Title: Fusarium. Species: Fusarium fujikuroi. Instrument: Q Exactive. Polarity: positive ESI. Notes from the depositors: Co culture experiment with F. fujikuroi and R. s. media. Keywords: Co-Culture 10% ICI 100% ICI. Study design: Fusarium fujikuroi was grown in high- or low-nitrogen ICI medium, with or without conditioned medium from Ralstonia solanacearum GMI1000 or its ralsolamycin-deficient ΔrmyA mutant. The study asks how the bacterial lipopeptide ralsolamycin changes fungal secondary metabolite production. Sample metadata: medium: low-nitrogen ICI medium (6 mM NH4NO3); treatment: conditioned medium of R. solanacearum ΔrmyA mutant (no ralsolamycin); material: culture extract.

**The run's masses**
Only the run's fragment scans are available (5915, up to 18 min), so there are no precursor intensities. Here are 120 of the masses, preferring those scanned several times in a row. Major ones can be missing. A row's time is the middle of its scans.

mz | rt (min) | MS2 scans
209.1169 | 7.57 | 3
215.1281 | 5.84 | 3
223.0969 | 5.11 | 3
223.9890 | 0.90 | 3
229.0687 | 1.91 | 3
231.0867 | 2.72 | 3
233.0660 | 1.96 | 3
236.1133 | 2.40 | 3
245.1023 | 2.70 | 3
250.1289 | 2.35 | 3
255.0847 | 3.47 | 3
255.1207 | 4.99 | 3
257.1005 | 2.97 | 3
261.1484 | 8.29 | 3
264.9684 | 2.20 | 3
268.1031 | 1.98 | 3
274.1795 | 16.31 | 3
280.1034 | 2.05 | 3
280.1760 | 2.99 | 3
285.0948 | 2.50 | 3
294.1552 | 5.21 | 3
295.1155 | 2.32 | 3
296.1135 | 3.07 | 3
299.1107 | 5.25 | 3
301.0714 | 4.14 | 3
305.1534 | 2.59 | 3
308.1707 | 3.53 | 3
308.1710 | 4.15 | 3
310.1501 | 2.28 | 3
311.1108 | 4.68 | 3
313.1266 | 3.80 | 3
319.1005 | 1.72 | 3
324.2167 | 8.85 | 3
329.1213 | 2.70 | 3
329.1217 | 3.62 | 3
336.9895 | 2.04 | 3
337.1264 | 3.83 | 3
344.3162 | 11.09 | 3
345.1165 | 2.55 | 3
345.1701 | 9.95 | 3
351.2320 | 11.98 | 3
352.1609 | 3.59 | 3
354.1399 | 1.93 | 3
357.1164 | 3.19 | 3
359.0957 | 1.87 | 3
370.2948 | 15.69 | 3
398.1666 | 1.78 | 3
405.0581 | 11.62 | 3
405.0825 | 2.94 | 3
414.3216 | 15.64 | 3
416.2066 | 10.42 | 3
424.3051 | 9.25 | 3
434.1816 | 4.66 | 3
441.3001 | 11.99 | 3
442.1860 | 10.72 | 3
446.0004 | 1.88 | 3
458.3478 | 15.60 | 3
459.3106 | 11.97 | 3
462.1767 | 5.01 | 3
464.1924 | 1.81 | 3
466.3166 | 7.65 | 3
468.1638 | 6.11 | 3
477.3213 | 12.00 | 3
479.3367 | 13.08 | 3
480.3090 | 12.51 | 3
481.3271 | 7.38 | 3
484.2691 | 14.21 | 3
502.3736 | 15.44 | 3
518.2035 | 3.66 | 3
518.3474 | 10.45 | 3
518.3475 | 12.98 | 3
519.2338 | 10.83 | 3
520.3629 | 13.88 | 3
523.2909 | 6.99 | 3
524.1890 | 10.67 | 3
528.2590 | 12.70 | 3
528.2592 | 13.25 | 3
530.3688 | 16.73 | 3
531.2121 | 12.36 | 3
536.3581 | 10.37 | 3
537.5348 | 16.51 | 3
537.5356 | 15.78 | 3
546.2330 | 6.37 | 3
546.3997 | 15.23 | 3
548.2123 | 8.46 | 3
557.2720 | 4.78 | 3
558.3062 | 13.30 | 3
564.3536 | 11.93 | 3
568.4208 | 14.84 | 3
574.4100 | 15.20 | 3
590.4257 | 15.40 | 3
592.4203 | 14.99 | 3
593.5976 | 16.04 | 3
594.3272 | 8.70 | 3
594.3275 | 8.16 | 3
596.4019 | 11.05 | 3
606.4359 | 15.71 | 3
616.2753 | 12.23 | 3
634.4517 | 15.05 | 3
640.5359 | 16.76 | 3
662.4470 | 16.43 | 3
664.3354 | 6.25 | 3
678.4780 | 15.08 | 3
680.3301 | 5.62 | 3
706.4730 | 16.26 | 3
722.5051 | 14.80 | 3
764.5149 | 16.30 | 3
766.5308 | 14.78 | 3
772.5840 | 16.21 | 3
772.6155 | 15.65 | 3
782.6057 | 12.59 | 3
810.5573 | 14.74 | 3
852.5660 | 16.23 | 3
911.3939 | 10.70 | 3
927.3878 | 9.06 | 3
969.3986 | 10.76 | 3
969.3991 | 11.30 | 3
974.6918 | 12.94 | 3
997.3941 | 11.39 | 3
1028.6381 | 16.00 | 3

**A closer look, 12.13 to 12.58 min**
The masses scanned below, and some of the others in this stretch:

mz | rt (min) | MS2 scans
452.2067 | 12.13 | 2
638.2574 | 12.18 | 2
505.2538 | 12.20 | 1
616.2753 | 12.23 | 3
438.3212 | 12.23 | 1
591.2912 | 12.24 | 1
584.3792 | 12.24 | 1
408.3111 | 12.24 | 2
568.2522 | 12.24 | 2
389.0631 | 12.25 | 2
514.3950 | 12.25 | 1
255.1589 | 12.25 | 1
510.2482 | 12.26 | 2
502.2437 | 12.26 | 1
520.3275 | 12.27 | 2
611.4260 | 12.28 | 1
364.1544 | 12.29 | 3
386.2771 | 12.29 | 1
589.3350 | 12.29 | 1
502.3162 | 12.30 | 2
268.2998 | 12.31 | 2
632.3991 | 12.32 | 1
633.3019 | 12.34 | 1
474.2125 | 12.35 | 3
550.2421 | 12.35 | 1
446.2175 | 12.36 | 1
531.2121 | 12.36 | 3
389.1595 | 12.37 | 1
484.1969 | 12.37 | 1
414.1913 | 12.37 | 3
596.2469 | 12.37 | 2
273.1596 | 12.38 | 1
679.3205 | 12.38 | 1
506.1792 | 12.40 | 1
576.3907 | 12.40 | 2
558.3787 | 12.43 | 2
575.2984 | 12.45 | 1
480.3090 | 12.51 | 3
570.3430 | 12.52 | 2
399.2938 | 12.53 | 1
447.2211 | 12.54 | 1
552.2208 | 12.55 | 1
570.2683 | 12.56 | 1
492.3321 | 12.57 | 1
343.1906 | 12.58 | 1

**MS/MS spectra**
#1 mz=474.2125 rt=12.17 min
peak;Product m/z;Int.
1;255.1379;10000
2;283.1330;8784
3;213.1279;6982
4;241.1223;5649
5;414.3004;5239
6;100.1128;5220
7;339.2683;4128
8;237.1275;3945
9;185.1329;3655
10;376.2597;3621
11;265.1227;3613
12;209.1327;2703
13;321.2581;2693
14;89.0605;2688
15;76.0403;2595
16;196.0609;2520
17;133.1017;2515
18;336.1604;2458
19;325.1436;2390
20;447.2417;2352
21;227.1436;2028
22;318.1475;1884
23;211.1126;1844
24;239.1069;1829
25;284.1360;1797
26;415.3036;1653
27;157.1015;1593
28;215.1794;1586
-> Ion C25H32NO8+, likely [M+H]+ of C25H31NO8; structure open.
Peaks:
  m/z 336.1604 C21H22NO3+
  m/z 325.1436 C20H21O4+
  m/z 318.1475 C18H22O5+•
  m/z 283.1330 C18H19O3+
  m/z 265.1227 C18H17O2+
  m/z 255.1379 C17H19O2+
  m/z 241.1223 C16H17O2+
  m/z 239.1069 C16H15O2+
  m/z 237.1275 C17H17O+
  m/z 227.1436 C16H19O+
  m/z 215.1794 C16H23+
  m/z 213.1279 C15H17O+
  m/z 211.1126 C15H15O+
  m/z 209.1327 C16H17+
  m/z 196.0609 C9H10NO4+
  m/z 185.1329 C14H17+
  m/z 157.1015 C12H13+
  m/z 133.1017 C10H13+
  m/z 100.1128 C6H14N+
  m/z 89.0605 C4H9O2+
  m/z 76.0403 C2H6NO2+
Chance of each structure for C25H31NO8 [M+H]+:
  CC=C(C=C(C)C=C(C)C=CC=C(C)C(=O)C12OC1C(O)(CCOC(C)=O)NC2=O)C(=O)OC (in silico) 10%
  not listed 90%

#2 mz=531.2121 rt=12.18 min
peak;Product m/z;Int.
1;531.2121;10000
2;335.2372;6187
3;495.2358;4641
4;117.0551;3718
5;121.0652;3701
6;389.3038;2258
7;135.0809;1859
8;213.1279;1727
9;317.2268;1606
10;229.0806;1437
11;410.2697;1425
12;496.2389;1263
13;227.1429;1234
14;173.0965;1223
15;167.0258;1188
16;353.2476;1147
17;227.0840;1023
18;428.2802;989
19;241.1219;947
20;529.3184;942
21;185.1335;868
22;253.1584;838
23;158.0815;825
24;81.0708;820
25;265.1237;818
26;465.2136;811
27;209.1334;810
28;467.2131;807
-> Best ion formula, uncertain: C27H37ClNaO7+. This ion alone may not settle the call.
Peaks:
  m/z 531.2121 C27H37ClNaO7+ precursor
  m/z 495.2358 C27H36NaO7+ loss of HCl
  m/z 317.2268 C24H29+
  m/z 265.1237 C18H17O2+
  m/z 253.1584 C12H26ClO3+
  m/z 241.1219 C10H22ClO4+
  m/z 213.1279 C15H17O+
  m/z 209.1334 C16H17+
  m/z 185.1335 C14H17+
  m/z 173.0965 C12H13O+
  m/z 167.0258 C9H8ClO+
  m/z 135.0809 C9H11O+
  m/z 121.0652 C8H9O+
  m/z 117.0551 C5H9O3+
  m/z 81.0708 C6H9+

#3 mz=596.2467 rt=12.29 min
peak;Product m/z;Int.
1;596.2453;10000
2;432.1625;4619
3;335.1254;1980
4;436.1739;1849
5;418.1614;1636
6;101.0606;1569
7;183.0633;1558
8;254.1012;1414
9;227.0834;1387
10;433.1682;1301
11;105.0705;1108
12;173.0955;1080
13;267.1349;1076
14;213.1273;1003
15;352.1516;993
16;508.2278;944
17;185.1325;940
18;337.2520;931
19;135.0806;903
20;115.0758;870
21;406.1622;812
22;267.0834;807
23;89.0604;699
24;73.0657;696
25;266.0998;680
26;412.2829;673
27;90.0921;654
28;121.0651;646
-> Ion C30H39NNaO10+, likely [M+Na]+ of C30H39NO10; structure open. This ion alone may not settle the call.
Peaks:
  m/z 596.2453 C30H39NNaO10+ precursor
  m/z 436.1739 C23H27NNaO6+
  m/z 418.1614 C20H27NaO8+•
  m/z 337.2520 C22H34NaO+
  m/z 335.1254 C19H20NaO4+
  m/z 266.0998 C11H17NNaO5+
  m/z 254.1012 C10H17NNaO5+
  m/z 213.1273 C15H17O+
  m/z 185.1325 C14H17+
  m/z 183.0633 C7H12NaO4+
  m/z 135.0806 C9H11O+
  m/z 121.0651 C8H9O+
  m/z 115.0758 C6H11O2+
  m/z 105.0705 C8H9+
  m/z 101.0606 C5H9O2+
  m/z 90.0921 C4H12NO+
  m/z 89.0604 C4H9O2+
  m/z 73.0657 C4H9O+

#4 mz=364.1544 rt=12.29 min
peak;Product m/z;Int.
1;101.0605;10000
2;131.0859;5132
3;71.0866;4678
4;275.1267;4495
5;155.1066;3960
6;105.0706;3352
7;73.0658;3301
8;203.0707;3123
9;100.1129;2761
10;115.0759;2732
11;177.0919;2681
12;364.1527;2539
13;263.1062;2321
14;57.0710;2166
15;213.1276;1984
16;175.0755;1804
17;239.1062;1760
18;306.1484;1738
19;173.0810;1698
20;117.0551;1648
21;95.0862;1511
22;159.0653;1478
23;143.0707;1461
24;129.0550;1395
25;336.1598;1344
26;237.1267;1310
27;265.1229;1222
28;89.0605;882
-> Best ion formula, uncertain: C22H22NO4+. May be an in-source fragment.
Peaks:
  m/z 364.1527 C22H22NO4+ precursor
  m/z 336.1598 C21H22NO3+ loss of CO
  m/z 265.1229 C18H17O2+ loss of C4H5NO2
  m/z 213.1276 C15H17O+
  m/z 203.0707 C12H11O3+
  m/z 177.0919 C11H13O2+
  m/z 175.0755 C11H11O2+
  m/z 173.0810 C8H13O4+
  m/z 159.0653 C7H11O4+
  m/z 155.1066 C9H15O2+
  m/z 143.0707 C7H11O3+
  m/z 131.0859 C10H11+
  m/z 129.0550 C6H9O3+
  m/z 117.0551 C5H9O3+
  m/z 115.0759 C6H11O2+
  m/z 105.0706 C8H9+
  m/z 101.0605 C5H9O2+
  m/z 100.1129 C6H14N+
  m/z 95.0862 C7H11+
  m/z 73.0658 C4H9O+
  m/z 71.0866 C5H11+
  m/z 57.0710 C4H9+

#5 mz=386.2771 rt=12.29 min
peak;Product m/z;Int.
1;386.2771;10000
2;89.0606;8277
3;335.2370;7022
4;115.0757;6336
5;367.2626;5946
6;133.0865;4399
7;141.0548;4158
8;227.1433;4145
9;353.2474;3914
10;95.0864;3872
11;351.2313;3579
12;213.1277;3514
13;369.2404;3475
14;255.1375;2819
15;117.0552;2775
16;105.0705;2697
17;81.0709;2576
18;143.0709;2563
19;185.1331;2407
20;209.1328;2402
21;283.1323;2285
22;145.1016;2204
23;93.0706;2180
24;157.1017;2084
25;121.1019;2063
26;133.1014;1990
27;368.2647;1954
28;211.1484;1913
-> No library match. Formula: undetermined. Fragments with one fitting formula: 157.1017 C12H13+, 145.1016 C11H13+, 143.0709 C7H11O3+, 133.1014 C10H13+, 133.0865 C6H13O3+, 121.1019 C9H13+, 117.0552 C5H9O3+, 115.0757 C6H11O2+, 105.0705 C8H9+, 95.0864 C7H11+, 93.0706 C7H9+, 89.0606 C4H9O2+, 81.0709 C6H9+.

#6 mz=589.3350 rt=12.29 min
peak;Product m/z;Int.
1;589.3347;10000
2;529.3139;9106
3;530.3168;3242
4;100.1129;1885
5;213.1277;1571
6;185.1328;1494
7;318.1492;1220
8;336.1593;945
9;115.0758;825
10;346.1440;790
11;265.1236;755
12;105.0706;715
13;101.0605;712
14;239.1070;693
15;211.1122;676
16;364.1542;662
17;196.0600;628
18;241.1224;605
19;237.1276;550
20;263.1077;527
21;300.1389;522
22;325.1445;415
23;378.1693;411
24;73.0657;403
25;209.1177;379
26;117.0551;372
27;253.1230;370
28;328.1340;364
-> Ion C31H50NaO9+, likely [M+Na]+ of C31H50O9; structure open. Likely class: Steroids and steroid derivatives.
Peaks:
  m/z 589.3347 C31H50NaO9+ precursor
  m/z 529.3139 C29H46NaO7+ loss of C2H4O2
  m/z 336.1593 C18H24O6+•
  m/z 265.1236 C18H17O2+
  m/z 263.1077 C18H15O2+
  m/z 253.1230 C17H17O2+
  m/z 241.1224 C16H17O2+
  m/z 239.1070 C16H15O2+
  m/z 237.1276 C17H17O+
  m/z 213.1277 C15H17O+
  m/z 211.1122 C15H15O+
  m/z 209.1177 C12H17O3+
  m/z 185.1328 C14H17+
  m/z 117.0551 C5H9O3+
  m/z 115.0758 C6H11O2+
  m/z 105.0706 C8H9+
  m/z 101.0605 C5H9O2+
  m/z 73.0657 C4H9O+

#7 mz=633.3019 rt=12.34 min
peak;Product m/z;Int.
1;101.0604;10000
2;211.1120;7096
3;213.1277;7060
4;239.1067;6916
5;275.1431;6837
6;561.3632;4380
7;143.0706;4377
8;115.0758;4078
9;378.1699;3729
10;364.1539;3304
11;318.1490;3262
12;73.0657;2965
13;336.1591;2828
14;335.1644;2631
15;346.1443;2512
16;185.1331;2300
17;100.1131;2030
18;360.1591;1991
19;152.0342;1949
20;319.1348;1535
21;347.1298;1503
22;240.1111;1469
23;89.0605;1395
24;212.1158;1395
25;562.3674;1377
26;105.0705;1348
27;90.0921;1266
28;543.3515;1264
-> Best ion formula, uncertain: C32H45N2O11+. This ion alone may not settle the call.
Peaks:
  m/z 378.1699 C23H24NO4+
  m/z 364.1539 C19H24O7+•
  m/z 360.1591 C20H24O6+•
  m/z 346.1443 C22H20NO3+
  m/z 336.1591 C18H24O6+•
  m/z 335.1644 C22H23O3+
  m/z 318.1490 C21H20NO2+
  m/z 275.1431 C20H19O+
  m/z 239.1067 C16H15O2+
  m/z 213.1277 C15H17O+
  m/z 211.1120 C15H15O+
  m/z 185.1331 C14H17+
  m/z 152.0342 C7H6NO3+
  m/z 143.0706 C7H11O3+
  m/z 115.0758 C6H11O2+
  m/z 105.0705 C8H9+
  m/z 101.0604 C5H9O2+
  m/z 100.1131 C6H14N+
  m/z 90.0921 C4H12NO+
  m/z 89.0605 C4H9O2+
  m/z 73.0657 C4H9O+

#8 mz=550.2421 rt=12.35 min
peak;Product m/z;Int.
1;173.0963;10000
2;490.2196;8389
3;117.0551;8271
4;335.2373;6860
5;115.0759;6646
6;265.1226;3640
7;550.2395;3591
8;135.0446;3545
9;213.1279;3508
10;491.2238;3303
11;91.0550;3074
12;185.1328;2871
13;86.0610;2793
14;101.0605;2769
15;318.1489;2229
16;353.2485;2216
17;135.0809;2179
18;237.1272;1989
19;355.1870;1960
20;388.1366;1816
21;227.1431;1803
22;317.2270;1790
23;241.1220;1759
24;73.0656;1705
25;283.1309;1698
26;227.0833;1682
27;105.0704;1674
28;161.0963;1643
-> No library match. Formula: undetermined. Fragments with one fitting formula: 135.0809 C9H11O+, 117.0551 C5H9O3+, 115.0759 C6H11O2+, 105.0704 C8H9+, 101.0605 C5H9O2+, 91.0550 C7H7+, 86.0610 C4H8NO+, 73.0656 C4H9O+.

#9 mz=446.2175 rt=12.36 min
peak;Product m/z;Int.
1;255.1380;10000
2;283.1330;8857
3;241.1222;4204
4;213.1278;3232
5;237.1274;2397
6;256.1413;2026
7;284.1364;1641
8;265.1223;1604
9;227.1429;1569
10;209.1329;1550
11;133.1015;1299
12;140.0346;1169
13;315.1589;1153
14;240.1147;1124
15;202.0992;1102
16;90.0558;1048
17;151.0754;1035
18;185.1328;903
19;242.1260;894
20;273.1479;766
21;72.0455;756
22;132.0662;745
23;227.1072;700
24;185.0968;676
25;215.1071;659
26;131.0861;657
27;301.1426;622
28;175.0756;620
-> Ion C24H32NO7+, likely [M+H]+ of C24H31NO7; structure open.
Peaks:
  m/z 315.1589 C19H23O4+
  m/z 283.1330 C18H19O3+
  m/z 265.1223 C18H17O2+
  m/z 255.1380 C17H19O2+
  m/z 241.1222 C16H17O2+
  m/z 240.1147 C16H16O2+•
  m/z 237.1274 C17H17O+
  m/z 227.1072 C15H15O2+
  m/z 215.1071 C14H15O2+
  m/z 213.1278 C15H17O+
  m/z 209.1329 C16H17+
  m/z 202.0992 C13H14O2+•
  m/z 185.1328 C14H17+
  m/z 185.0968 C13H13O+
  m/z 175.0756 C11H11O2+
  m/z 151.0754 C9H11O2+
  m/z 140.0346 C6H6NO3+
  m/z 133.1015 C10H13+
  m/z 132.0662 C5H10NO3+
  m/z 131.0861 C10H11+
  m/z 90.0558 C3H8NO2+
  m/z 72.0455 C3H6NO+

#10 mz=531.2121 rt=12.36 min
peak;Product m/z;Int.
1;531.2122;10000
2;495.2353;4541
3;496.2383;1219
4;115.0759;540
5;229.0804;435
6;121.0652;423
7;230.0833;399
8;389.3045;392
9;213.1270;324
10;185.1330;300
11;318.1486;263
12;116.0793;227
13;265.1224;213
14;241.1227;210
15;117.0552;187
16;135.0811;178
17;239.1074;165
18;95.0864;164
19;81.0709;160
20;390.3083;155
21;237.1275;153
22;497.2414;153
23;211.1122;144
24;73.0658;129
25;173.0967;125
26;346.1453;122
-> Best ion formula, uncertain: C27H37ClNaO7+. This ion alone may not settle the call.
Peaks:
  m/z 531.2122 C27H37ClNaO7+ precursor
  m/z 495.2353 C27H36NaO7+ loss of HCl
  m/z 265.1224 C18H17O2+
  m/z 241.1227 C16H17O2+
  m/z 185.1330 C14H17+
  m/z 121.0652 C8H9O+
  m/z 117.0552 C5H9O3+
  m/z 115.0759 C6H11O2+

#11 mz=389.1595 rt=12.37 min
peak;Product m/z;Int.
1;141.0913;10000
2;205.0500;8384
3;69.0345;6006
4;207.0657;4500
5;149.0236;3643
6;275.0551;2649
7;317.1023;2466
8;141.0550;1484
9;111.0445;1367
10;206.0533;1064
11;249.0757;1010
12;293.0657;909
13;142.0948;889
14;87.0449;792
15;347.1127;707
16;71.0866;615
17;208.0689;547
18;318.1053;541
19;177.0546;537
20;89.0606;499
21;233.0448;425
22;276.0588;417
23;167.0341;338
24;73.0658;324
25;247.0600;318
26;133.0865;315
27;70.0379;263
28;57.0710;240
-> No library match. Formula: undetermined. Fragments with one fitting formula: 141.0913 C8H13O2+, 141.0550 C7H9O3+, 111.0445 C6H7O2+, 87.0449 C4H7O2+.

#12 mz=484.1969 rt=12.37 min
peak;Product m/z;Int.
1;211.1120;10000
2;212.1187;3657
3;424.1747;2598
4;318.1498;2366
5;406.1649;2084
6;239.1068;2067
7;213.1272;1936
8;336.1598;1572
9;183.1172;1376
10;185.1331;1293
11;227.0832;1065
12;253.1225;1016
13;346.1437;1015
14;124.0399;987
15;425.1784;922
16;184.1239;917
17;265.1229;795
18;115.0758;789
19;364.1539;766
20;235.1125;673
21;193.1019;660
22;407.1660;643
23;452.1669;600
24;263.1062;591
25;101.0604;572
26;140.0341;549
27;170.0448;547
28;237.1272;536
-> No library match. Formula: undetermined. Fragments with one fitting formula: 140.0341 C6H6NO3+, 124.0399 C6H6NO2+, 115.0758 C6H11O2+, 101.0604 C5H9O2+.

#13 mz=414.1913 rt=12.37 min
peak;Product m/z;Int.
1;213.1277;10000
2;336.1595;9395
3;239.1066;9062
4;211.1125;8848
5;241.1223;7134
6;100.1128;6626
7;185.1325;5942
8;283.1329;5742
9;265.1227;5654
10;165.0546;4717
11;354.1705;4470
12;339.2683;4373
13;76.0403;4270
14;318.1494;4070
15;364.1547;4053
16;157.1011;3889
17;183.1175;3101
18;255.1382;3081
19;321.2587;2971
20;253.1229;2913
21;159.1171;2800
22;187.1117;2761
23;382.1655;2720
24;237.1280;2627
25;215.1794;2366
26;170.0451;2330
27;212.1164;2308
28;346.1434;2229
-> Ion C23H28NO6+, likely [M+H]+ of C23H27NO6; structure open.
Peaks:
  m/z 382.1655 C22H24NO5+ loss of CH4O
  m/z 364.1547 C22H22NO4+
  m/z 354.1705 C21H24NO4+ loss of C2H4O2
  m/z 346.1434 C19H22O6+•
  m/z 336.1595 C21H22NO3+ loss of C2H6O3
  m/z 318.1494 C21H20NO2+
  m/z 283.1329 C18H19O3+
  m/z 265.1227 C18H17O2+
  m/z 255.1382 C17H19O2+
  m/z 253.1229 C17H17O2+
  m/z 241.1223 C16H17O2+
  m/z 239.1066 C16H15O2+
  m/z 237.1280 C17H17O+
  m/z 215.1794 C16H23+
  m/z 213.1277 C15H17O+
  m/z 211.1125 C15H15O+
  m/z 187.1117 C13H15O+
  m/z 185.1325 C14H17+
  m/z 183.1175 C14H15+
  m/z 170.0451 C7H8NO4+
  m/z 165.0546 C9H9O3+
  m/z 159.1171 C12H15+
  m/z 157.1011 C12H13+
  m/z 100.1128 C6H14N+
  m/z 76.0403 C2H6NO2+

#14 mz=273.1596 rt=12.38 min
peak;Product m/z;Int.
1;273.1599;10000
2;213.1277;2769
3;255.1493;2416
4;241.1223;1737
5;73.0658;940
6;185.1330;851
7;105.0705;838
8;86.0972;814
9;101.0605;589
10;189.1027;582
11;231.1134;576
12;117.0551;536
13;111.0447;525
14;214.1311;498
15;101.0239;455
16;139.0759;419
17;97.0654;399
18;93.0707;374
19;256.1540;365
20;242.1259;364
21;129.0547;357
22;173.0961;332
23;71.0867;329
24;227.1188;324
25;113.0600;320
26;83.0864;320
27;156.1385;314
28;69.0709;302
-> Ion C16H21N2O2+, likely [M+H]+ of C16H20N2O2; structure open.
Peaks:
  m/z 273.1599 C16H21N2O2+ precursor
  m/z 255.1493 C16H19N2O+ loss of H2O
  m/z 231.1134 C13H15N2O2+ loss of C3H6
  m/z 227.1188 C14H15N2O+ loss of C2H6O
  m/z 213.1277 C15H17O+ loss of CH4N2O
  m/z 189.1027 C11H13N2O+ loss of C5H8O
  m/z 185.1330 C14H17+ loss of C2H4N2O2
  m/z 173.0961 C12H13O+
  m/z 139.0759 C8H11O2+
  m/z 113.0600 C6H9O2+
  m/z 111.0447 C6H7O2+
  m/z 105.0705 C8H9+
  m/z 101.0605 C5H9O2+
  m/z 97.0654 C6H9O+
  m/z 93.0707 C7H9+
  m/z 86.0972 C5H12N+
  m/z 83.0864 C6H11+
  m/z 73.0658 C4H9O+
  m/z 71.0867 C5H11+
  m/z 69.0709 C5H9+

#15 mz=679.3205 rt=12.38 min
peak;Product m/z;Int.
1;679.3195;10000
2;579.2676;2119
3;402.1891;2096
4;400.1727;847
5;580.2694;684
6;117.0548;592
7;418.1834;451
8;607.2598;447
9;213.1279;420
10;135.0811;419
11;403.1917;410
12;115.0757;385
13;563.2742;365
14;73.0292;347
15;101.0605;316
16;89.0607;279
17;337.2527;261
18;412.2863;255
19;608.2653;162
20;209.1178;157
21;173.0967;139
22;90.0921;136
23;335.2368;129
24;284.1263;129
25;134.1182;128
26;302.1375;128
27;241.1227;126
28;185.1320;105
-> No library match. Formula: undetermined. Fragments with one fitting formula: 135.0811 C9H11O+, 134.1182 C6H16NO2+, 117.0548 C5H9O3+, 115.0757 C6H11O2+, 101.0605 C5H9O2+, 90.0921 C4H12NO+, 89.0607 C4H9O2+, 73.0292 C3H5O2+.

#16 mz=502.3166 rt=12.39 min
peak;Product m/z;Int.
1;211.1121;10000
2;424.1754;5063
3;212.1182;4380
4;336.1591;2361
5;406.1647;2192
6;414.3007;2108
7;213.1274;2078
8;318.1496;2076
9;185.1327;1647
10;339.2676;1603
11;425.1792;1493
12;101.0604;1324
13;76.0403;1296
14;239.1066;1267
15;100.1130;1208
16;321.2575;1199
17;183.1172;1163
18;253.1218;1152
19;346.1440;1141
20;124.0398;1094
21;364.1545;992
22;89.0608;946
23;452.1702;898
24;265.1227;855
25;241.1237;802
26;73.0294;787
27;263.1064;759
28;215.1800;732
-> Best ion formula, uncertain: C29H44NO6+. This ion alone may not settle the call.
Peaks:
  m/z 414.3007 C26H40NO3+ loss of C3H4O3
  m/z 336.1591 C18H24O6+•
  m/z 321.2575 C24H33+
  m/z 265.1227 C18H17O2+
  m/z 241.1237 C16H17O2+
  m/z 239.1066 C16H15O2+
  m/z 215.1800 C16H23+
  m/z 213.1274 C15H17O+
  m/z 211.1121 C15H15O+
  m/z 185.1327 C14H17+
  m/z 183.1172 C14H15+
  m/z 124.0398 C6H6NO2+
  m/z 101.0604 C5H9O2+
  m/z 100.1130 C6H14N+
  m/z 76.0403 C2H6NO2+
  m/z 73.0294 C3H5O2+

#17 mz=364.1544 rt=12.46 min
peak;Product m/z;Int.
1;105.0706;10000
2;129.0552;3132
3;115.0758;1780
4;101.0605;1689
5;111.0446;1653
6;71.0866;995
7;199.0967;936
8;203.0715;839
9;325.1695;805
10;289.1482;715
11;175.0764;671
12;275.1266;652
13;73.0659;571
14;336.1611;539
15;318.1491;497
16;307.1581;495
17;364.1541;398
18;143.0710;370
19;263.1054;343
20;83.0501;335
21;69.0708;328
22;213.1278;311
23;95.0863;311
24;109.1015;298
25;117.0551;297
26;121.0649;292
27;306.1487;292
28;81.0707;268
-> Best ion formula, uncertain: C22H22NO4+.
Peaks:
  m/z 364.1541 C22H22NO4+ precursor
  m/z 336.1611 C21H22NO3+ loss of CO
  m/z 318.1491 C21H20NO2+ loss of CH2O2
  m/z 203.0715 C12H11O3+
  m/z 199.0967 C10H15O4+
  m/z 175.0764 C11H11O2+
  m/z 129.0552 C6H9O3+
  m/z 115.0758 C6H11O2+
  m/z 111.0446 C6H7O2+
  m/z 105.0706 C8H9+
  m/z 101.0605 C5H9O2+
  m/z 73.0659 C4H9O+
  m/z 71.0866 C5H11+

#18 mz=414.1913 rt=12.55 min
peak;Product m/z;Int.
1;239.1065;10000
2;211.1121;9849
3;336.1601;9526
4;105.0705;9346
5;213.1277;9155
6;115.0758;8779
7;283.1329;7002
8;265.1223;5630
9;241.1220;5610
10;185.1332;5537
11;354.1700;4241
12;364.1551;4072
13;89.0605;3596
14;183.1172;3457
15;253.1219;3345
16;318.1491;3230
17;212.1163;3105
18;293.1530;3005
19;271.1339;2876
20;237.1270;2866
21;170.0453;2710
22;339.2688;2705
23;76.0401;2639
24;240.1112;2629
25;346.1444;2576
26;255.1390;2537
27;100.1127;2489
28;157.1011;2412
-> Ion C23H28NO6+, likely [M+H]+ of C23H27NO6; structure open.
Peaks:
  m/z 364.1551 C22H22NO4+
  m/z 354.1700 C21H24NO4+ loss of C2H4O2
  m/z 346.1444 C22H20NO3+
  m/z 336.1601 C21H22NO3+ loss of C2H6O3
  m/z 318.1491 C21H20NO2+
  m/z 283.1329 C18H19O3+
  m/z 271.1339 C17H19O3+
  m/z 265.1223 C18H17O2+
  m/z 255.1390 C17H19O2+
  m/z 239.1065 C16H15O2+
  m/z 213.1277 C15H17O+
  m/z 211.1121 C15H15O+
  m/z 185.1332 C14H17+
  m/z 183.1172 C14H15+
  m/z 170.0453 C7H8NO4+
  m/z 157.1011 C12H13+
  m/z 115.0758 C6H11O2+
  m/z 105.0705 C8H9+
  m/z 100.1127 C6H14N+
  m/z 76.0401 C2H6NO2+

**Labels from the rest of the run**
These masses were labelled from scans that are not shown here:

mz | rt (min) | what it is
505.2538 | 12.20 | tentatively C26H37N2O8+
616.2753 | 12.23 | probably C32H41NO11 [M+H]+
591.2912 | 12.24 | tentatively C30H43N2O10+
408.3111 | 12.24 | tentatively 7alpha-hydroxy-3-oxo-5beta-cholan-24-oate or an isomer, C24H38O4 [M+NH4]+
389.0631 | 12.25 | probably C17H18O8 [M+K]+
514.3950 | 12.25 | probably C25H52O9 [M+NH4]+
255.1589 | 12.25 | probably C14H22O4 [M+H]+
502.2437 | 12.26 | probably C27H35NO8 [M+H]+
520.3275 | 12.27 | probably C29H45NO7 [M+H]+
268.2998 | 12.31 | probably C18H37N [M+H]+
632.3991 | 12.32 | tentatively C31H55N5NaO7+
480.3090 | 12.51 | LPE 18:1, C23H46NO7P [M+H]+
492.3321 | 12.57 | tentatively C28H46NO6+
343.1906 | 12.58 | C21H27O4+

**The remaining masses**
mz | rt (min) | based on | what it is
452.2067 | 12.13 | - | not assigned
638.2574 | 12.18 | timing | probably [M+Na]+ of the molecule that gives 616.2753 (C32H41NO11)
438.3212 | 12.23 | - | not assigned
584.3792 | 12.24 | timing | probably [M+NH4]+ of the molecule that gives 589.3350 (C31H50O9)
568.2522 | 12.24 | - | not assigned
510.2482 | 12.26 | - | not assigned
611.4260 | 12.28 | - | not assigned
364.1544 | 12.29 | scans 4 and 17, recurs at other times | tentatively C22H22NO4+ (perhaps background, or a peak's tail)
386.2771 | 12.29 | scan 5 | not assigned
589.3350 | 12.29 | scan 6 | probably C31H50O9 [M+Na]+
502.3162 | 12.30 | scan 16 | tentatively C29H44NO6+
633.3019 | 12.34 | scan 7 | tentatively C32H45N2O11+
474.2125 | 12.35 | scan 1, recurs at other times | probably C25H31NO8 [M+H]+ (perhaps background, or a peak's tail)
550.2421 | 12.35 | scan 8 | not assigned
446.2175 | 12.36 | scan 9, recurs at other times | probably C24H31NO7 [M+H]+ (perhaps background, or a peak's tail)
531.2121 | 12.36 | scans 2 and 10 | tentatively C27H37ClNaO7+
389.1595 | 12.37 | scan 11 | not assigned
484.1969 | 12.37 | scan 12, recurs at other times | not assigned (perhaps background, or a peak's tail)
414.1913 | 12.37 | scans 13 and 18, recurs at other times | probably C23H27NO6 [M+H]+ (perhaps background, or a peak's tail)
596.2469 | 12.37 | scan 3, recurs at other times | probably C30H39NO10 [M+Na]+ (perhaps background, or a peak's tail)
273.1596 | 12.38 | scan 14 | probably C16H20N2O2 [M+H]+
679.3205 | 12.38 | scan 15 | not assigned
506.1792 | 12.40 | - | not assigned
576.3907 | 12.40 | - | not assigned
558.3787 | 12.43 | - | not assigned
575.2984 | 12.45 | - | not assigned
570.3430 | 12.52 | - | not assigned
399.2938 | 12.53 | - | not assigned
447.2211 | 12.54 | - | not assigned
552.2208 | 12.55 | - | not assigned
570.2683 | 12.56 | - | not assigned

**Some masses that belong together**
- At 12.23 min, 2 masses probably come from one molecule, C32H41NO11: 616.2753 [M+H]+ and 638.2574 [M+Na]+.
- At 12.29 min, 2 masses probably come from one molecule, C31H50O9: 589.3350 [M+Na]+ and 584.3792 [M+NH4]+.